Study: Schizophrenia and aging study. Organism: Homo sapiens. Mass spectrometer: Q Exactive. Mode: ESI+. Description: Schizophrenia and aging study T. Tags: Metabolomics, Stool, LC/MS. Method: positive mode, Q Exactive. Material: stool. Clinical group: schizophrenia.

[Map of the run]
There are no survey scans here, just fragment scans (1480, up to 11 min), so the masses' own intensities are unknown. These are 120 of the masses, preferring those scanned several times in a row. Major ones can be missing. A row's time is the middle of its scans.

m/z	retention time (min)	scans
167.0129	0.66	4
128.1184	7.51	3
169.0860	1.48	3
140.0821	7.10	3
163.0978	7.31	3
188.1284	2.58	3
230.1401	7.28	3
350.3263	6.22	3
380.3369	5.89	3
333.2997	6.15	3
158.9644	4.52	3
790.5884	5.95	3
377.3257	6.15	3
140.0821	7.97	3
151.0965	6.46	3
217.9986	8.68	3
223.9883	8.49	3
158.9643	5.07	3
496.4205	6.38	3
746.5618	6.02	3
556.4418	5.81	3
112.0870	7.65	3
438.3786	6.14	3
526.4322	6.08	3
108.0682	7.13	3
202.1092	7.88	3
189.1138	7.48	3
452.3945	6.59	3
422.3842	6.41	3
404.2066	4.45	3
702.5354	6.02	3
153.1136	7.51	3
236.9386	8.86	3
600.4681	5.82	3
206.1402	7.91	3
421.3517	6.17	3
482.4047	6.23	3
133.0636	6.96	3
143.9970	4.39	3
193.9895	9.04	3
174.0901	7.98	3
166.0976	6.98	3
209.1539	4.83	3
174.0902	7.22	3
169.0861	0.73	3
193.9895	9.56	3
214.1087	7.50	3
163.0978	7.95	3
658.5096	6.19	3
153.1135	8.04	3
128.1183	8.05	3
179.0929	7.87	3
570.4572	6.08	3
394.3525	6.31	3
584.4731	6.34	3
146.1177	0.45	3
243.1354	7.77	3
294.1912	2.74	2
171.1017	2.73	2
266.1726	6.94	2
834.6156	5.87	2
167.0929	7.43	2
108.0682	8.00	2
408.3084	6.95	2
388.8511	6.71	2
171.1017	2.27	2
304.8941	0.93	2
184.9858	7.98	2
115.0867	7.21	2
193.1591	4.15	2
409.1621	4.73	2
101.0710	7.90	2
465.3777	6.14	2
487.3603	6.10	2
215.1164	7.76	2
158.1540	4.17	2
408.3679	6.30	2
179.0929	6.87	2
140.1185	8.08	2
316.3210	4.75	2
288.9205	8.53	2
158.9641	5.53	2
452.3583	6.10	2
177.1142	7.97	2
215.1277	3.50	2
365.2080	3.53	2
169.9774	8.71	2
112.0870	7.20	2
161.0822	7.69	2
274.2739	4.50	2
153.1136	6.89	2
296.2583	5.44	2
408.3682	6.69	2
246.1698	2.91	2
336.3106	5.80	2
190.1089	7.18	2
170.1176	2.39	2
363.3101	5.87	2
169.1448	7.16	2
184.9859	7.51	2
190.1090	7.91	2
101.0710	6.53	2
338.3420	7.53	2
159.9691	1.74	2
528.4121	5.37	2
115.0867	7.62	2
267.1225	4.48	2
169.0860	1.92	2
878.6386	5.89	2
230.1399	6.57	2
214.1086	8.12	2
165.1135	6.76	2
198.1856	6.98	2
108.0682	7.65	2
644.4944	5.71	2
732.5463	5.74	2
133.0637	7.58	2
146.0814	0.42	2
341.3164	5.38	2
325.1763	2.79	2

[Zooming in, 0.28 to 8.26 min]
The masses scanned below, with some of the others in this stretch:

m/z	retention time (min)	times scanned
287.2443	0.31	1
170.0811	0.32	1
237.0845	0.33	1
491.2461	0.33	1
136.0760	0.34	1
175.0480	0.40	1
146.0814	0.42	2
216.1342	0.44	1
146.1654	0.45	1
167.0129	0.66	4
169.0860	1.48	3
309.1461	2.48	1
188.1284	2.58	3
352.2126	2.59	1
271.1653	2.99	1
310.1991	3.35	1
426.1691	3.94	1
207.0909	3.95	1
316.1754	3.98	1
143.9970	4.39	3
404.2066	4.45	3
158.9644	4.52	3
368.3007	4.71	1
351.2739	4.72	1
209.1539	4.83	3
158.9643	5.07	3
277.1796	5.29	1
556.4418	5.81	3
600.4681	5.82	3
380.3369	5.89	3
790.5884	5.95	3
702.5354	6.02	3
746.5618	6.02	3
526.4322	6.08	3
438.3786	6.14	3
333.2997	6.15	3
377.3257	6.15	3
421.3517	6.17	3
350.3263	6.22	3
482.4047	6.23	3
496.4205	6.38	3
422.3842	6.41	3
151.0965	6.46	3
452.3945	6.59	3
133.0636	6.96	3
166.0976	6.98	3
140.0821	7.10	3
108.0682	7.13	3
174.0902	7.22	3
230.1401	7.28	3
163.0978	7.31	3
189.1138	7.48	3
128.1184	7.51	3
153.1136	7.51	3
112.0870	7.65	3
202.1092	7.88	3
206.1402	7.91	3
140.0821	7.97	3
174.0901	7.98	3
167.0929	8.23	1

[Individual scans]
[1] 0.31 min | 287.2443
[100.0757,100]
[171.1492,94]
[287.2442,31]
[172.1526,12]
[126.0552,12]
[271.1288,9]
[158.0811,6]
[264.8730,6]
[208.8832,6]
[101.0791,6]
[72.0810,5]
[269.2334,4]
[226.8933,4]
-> [M+H]+ of C14H30N4O2, probably N1,N12-Diacetylspermine, CC(=O)NCCCNCCCCNCCCNC(C)=O. Confidence 0.70. Class: Carboximidic acids and derivatives.
Chance of each structure for C14H30N4O2 [M+H]+: N1,N12-Diacetylspermine, CC(=O)NCCCNCCCCNCCCNC(C)=O 70% | none of these 30%

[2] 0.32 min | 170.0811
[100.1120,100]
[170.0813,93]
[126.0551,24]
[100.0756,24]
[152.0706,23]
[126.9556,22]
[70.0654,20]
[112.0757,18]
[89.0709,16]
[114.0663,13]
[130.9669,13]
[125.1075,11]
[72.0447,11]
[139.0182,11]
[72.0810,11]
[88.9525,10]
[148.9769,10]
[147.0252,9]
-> Assigned ions: 152.0706 C8H10NO2+, 126.0551 C6H8NO2+, 112.0757 C6H10NO+, 100.0756 C5H10NO+, 72.0447 C3H6NO+, 70.0654 C4H8N+. Likely formula C8H11NO3 ([M+H]+, ion C8H12NO3+).

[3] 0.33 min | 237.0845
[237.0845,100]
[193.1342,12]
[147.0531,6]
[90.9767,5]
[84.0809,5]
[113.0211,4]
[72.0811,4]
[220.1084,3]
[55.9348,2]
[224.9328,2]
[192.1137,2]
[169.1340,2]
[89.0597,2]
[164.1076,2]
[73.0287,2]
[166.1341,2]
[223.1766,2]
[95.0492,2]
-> Composition C9H14N2NaO4+; not identified further. This ion alone may not settle the call.

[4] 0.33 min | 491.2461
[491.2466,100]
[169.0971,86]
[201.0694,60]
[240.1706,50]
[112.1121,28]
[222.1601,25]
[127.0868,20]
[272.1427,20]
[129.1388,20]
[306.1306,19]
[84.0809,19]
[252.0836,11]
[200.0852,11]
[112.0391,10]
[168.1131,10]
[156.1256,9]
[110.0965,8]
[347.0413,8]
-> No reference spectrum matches. No confident formula. By mass alone: 169.0971 C8H13N2O2+, 129.1388 C7H17N2+, 127.0868 C6H11N2O+, 112.1121 C7H14N+, 84.0809 C5H10N+. Possible markers: 84.0809 (lysine or pipecolate immonium).

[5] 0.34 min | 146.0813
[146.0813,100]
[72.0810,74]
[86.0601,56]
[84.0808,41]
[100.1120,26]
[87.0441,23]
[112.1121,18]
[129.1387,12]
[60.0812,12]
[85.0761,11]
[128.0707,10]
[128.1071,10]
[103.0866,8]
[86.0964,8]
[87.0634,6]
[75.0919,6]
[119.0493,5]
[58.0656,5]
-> Fragment formulas: 128.0707 C6H10NO2+, 87.0441 C4H7O2+, 86.0601 C4H8NO+, 84.0808 C5H10N+, 72.0810 C4H10N+, 60.0812 C3H10N+. Likely formula C6H11NO3 ([M+H]+, ion C6H12NO3+). Confidence 0.86.

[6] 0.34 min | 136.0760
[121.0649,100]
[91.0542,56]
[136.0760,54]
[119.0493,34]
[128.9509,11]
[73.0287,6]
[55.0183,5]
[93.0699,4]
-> Composition C8H10NO+; not identified further. May be an in-source fragment.

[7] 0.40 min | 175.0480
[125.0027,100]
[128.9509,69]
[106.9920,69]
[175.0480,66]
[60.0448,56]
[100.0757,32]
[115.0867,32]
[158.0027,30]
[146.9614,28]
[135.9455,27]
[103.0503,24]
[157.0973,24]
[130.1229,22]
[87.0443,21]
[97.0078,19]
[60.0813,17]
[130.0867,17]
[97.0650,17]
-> Composition C7H8N2NaO2+; not identified further. This ion alone may not settle the call. Much of the strong signal is not assigned to this ion.

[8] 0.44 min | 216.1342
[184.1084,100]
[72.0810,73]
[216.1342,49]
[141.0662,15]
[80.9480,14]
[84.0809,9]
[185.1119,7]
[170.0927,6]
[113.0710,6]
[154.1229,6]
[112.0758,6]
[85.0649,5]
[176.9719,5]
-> Assigned product ions: 184.1084 C8H14N3O2+, 170.0927 C7H12N3O2+, 141.0662 C6H9N2O2+, 113.0710 C5H9N2O+, 84.0809 C5H10N+, 72.0810 C4H10N+. Likely formula C9H17N3O3 ([M+H]+, ion C9H18N3O3+). Confidence 0.73.

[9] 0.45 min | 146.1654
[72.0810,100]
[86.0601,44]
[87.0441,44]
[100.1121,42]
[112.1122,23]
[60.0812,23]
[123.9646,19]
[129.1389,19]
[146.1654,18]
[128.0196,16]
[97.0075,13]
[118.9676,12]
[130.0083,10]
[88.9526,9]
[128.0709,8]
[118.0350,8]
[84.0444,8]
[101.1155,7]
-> [M+H]+ of C7H19N3; best candidate, uncertain: spermidine, NCCCCNCCCN. Confidence 0.62. Class: Organonitrogen compounds.
Chance of each structure for C7H19N3 [M+H]+: spermidine, NCCCCNCCCN 62% | none of these 38%

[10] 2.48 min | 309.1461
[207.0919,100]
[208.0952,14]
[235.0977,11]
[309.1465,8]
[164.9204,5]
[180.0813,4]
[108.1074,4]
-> Ion formula probably C15H26KO4+. This ion alone may not settle the call. Much of the strong signal is not assigned to this ion.

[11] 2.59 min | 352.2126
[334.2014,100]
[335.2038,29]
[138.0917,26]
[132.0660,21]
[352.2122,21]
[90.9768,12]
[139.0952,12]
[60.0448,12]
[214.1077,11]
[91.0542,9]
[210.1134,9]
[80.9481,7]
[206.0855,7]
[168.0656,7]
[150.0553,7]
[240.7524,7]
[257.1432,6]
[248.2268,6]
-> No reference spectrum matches. Tentative formulas, best first: C19H30NO5+ 0.87. If right, neutral C19H29NO5, [M+H]+. Assuming C19H30NO5+: assigned ions: 334.2014 C19H28NO4+, 138.0917 C8H12NO+, 132.0660 C5H10NO3+, 60.0448 C2H6NO+. Neutral losses: H2O to 334.2014.

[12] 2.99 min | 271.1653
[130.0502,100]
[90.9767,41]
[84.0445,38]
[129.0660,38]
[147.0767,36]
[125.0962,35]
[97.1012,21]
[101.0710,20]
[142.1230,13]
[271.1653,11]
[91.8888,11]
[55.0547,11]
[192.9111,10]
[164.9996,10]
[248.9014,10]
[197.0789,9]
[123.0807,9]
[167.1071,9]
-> Probably FA 8:1 amide of glutamine, C13H22N2O4, as [M+H]+. Confidence 0.74.

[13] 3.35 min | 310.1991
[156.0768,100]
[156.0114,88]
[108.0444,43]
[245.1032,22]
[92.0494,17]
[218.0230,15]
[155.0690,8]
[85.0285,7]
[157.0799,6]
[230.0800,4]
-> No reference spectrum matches. No confident formula. By mass alone: 108.0444 C6H6NO+, 92.0494 C6H6N+, 85.0285 C4H5O2+.

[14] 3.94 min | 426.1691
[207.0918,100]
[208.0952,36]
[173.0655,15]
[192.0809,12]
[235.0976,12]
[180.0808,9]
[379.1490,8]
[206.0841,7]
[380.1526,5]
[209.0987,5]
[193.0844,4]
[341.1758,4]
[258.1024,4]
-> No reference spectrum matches. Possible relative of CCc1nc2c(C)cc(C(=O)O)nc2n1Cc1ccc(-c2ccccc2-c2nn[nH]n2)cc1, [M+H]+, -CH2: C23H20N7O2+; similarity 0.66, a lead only. No confident formula.

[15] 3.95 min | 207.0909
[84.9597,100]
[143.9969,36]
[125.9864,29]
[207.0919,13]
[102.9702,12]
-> Ion formula probably C14H11N2+. May be an in-source fragment. Much of the strong signal is not assigned to this ion.

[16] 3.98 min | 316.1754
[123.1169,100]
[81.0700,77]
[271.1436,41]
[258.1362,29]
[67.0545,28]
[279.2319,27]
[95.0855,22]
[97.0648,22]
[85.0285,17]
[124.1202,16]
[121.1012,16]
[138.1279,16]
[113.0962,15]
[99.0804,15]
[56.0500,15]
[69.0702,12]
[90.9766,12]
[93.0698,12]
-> Assigned ions: 123.1169 C9H15+, 95.0855 C7H11+, 81.0700 C6H9+, 67.0545 C5H7+. Ion formula probably C15H26NO6+. Confidence 0.89.

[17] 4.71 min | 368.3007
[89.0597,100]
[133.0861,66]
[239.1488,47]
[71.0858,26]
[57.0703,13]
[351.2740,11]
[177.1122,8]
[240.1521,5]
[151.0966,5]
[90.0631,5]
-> [M+NH4]+ of C18H38O6, probably 3,6,9,12,15-Pentaoxatricosan-1-ol, CCCCCCCCOCCOCCOCCOCCOCCO. Confidence 0.71. Class: Organooxygen compounds.
Chance of each structure for C18H38O6 [M+NH4]+: 3,6,9,12,15-Pentaoxatricosan-1-ol, CCCCCCCCOCCOCCOCCOCCOCCO 71% | none of these 29%

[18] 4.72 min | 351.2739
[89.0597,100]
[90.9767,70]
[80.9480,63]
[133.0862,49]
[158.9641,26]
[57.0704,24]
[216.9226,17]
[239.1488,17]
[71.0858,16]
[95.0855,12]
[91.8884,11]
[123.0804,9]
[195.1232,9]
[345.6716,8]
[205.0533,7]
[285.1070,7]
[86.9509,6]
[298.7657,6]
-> Elutes with scan 17, and together they fit one molecule, C18H38O6, as [M+NH4]+ there and [M+H]+ here. Assigned product ions: 239.1488 C10H23O6+, 133.0862 C6H13O3+, 89.0597 C4H9O2+, 57.0704 C4H9+. [M+H]+ of C18H38O6; best candidate, uncertain: 3,6,9,12,15-Pentaoxatricosan-1-ol, CCCCCCCCOCCOCCOCCOCCOCCO. Confidence 0.59.
Chance of each structure for C18H38O6 [M+H]+: 3,6,9,12,15-Pentaoxatricosan-1-ol, CCCCCCCCOCCOCCOCCOCCOCCO 59% | none of these 41%

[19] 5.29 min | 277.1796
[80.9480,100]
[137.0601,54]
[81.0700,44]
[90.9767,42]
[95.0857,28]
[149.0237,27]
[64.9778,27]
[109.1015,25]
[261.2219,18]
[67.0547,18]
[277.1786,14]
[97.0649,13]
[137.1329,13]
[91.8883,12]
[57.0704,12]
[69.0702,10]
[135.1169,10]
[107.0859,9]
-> Likely formula C17H24O3 ([M+H]+, ion C17H25O3+). Confidence 0.79.

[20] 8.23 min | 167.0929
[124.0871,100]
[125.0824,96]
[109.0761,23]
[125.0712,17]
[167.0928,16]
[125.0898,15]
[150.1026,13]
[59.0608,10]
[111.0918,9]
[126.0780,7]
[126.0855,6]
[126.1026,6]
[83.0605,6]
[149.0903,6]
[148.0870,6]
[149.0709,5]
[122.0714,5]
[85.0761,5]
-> Peaks explained: 125.0824 C5H9N4+, 125.0712 C6H9N2O+, 124.0871 C6H10N3+, 111.0918 C6H11N2+, 109.0761 C6H9N2+, 59.0608 C2H7N2+. Likely formula C7H10N4O ([M+H]+, ion C7H11N4O+). Confidence 0.88.
Chance of each structure for C7H10N4O [M+H]+: N-(2-amino-6-methylpyrimidin-4-yl)acetamide, CC(=O)Nc1cc(C)nc(N)n1 6% | CC(=O)Nc1nnc(C)c(C)n1 (in silico) 5% | none of these 89%

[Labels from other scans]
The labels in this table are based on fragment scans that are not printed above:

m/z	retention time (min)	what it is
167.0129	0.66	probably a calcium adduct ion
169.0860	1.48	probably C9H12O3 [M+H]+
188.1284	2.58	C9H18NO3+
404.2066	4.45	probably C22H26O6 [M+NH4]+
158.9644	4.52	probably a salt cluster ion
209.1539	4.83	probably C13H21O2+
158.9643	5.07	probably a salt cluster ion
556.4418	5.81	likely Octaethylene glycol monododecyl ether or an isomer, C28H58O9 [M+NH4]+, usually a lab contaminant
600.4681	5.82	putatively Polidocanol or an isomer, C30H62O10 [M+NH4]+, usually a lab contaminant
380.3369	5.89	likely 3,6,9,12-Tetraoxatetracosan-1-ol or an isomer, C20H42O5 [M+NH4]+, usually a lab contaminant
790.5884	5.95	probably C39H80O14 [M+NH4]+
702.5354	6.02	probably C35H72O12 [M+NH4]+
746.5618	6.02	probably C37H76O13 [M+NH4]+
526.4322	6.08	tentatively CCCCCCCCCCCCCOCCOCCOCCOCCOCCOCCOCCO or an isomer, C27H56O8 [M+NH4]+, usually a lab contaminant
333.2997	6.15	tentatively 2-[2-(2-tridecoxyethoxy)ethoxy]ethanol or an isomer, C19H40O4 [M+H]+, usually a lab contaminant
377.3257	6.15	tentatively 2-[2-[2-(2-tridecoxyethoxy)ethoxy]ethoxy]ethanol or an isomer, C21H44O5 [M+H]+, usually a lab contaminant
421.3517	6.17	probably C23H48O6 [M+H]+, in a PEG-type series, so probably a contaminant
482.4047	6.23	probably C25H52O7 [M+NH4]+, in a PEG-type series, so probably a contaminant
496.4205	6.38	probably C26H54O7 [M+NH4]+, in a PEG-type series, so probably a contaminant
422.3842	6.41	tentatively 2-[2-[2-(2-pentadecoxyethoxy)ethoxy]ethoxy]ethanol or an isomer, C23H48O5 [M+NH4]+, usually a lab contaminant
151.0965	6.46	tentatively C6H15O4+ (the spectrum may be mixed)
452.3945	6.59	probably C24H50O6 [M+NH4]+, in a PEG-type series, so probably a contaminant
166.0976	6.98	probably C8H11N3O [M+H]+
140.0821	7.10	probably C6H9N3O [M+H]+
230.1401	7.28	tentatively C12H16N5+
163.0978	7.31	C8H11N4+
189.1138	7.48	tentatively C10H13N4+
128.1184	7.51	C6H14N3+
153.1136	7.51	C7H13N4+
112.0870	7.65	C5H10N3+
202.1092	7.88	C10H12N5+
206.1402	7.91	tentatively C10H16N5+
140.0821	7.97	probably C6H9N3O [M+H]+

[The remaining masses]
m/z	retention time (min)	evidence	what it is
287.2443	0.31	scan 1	likely N1,N12-Diacetylspermine, C14H30N4O2 [M+H]+
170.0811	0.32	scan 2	probably C8H11NO3 [M+H]+
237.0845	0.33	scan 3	probably C9H14N2NaO4+
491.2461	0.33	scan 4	no label
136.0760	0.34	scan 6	probably C8H10NO+
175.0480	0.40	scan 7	probably C7H8N2NaO2+ (the spectrum may be mixed)
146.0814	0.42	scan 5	probably C6H11NO3 [M+H]+
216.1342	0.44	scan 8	probably C9H17N3O3 [M+H]+
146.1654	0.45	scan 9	tentatively spermidine, C7H19N3 [M+H]+
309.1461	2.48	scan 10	tentatively C15H26KO4+ (the spectrum may be mixed)
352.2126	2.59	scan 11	no label
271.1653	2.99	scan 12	likely FA 8:1 amide of glutamine, C13H22N2O4 [M+H]+
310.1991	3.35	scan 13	no label
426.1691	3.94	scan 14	no label
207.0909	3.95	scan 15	tentatively C14H11N2+ (the spectrum may be mixed)
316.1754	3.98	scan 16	tentatively C15H26NO6+
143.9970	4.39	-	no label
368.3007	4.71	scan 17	likely 3,6,9,12,15-Pentaoxatricosan-1-ol, C18H38O6 [M+NH4]+, usually a lab contaminant
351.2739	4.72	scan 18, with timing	probably [M+H]+ of the molecule that gives 368.3007 (likely 3,6,9,12,15-Pentaoxatricosan-1-ol), usually a lab contaminant
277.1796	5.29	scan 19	probably C17H24O3 [M+H]+
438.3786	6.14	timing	probably [M+NH4]+ of the molecule that gives 421.3517 (C23H48O6), in a PEG-type series, so probably a contaminant
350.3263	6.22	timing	probably [M+NH4]+ of the molecule that gives 333.2997 (tentatively 2-[2-(2-tridecoxyethoxy)ethoxy]ethanol or an isomer), usually a lab contaminant
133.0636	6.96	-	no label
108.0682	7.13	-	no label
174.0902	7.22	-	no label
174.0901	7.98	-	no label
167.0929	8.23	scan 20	probably C7H10N4O [M+H]+

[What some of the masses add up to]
- At 4.71 min, 2 masses probably come from one molecule, likely 3,6,9,12,15-Pentaoxatricosan-1-ol (C18H38O6), usually a lab contaminant: 368.3007 [M+NH4]+ and 351.2739 [M+H]+.
- At 6.15 min, 2 masses probably come from one molecule, tentatively 2-[2-(2-tridecoxyethoxy)ethoxy]ethanol or an isomer (C19H40O4), usually a lab contaminant: 333.2997 [M+H]+ and 350.3263 [M+NH4]+.
- At 6.17 min, 2 masses probably come from one molecule, C23H48O6, in a PEG-type series, so probably a contaminant: 421.3517 [M+H]+ and 438.3786 [M+NH4]+.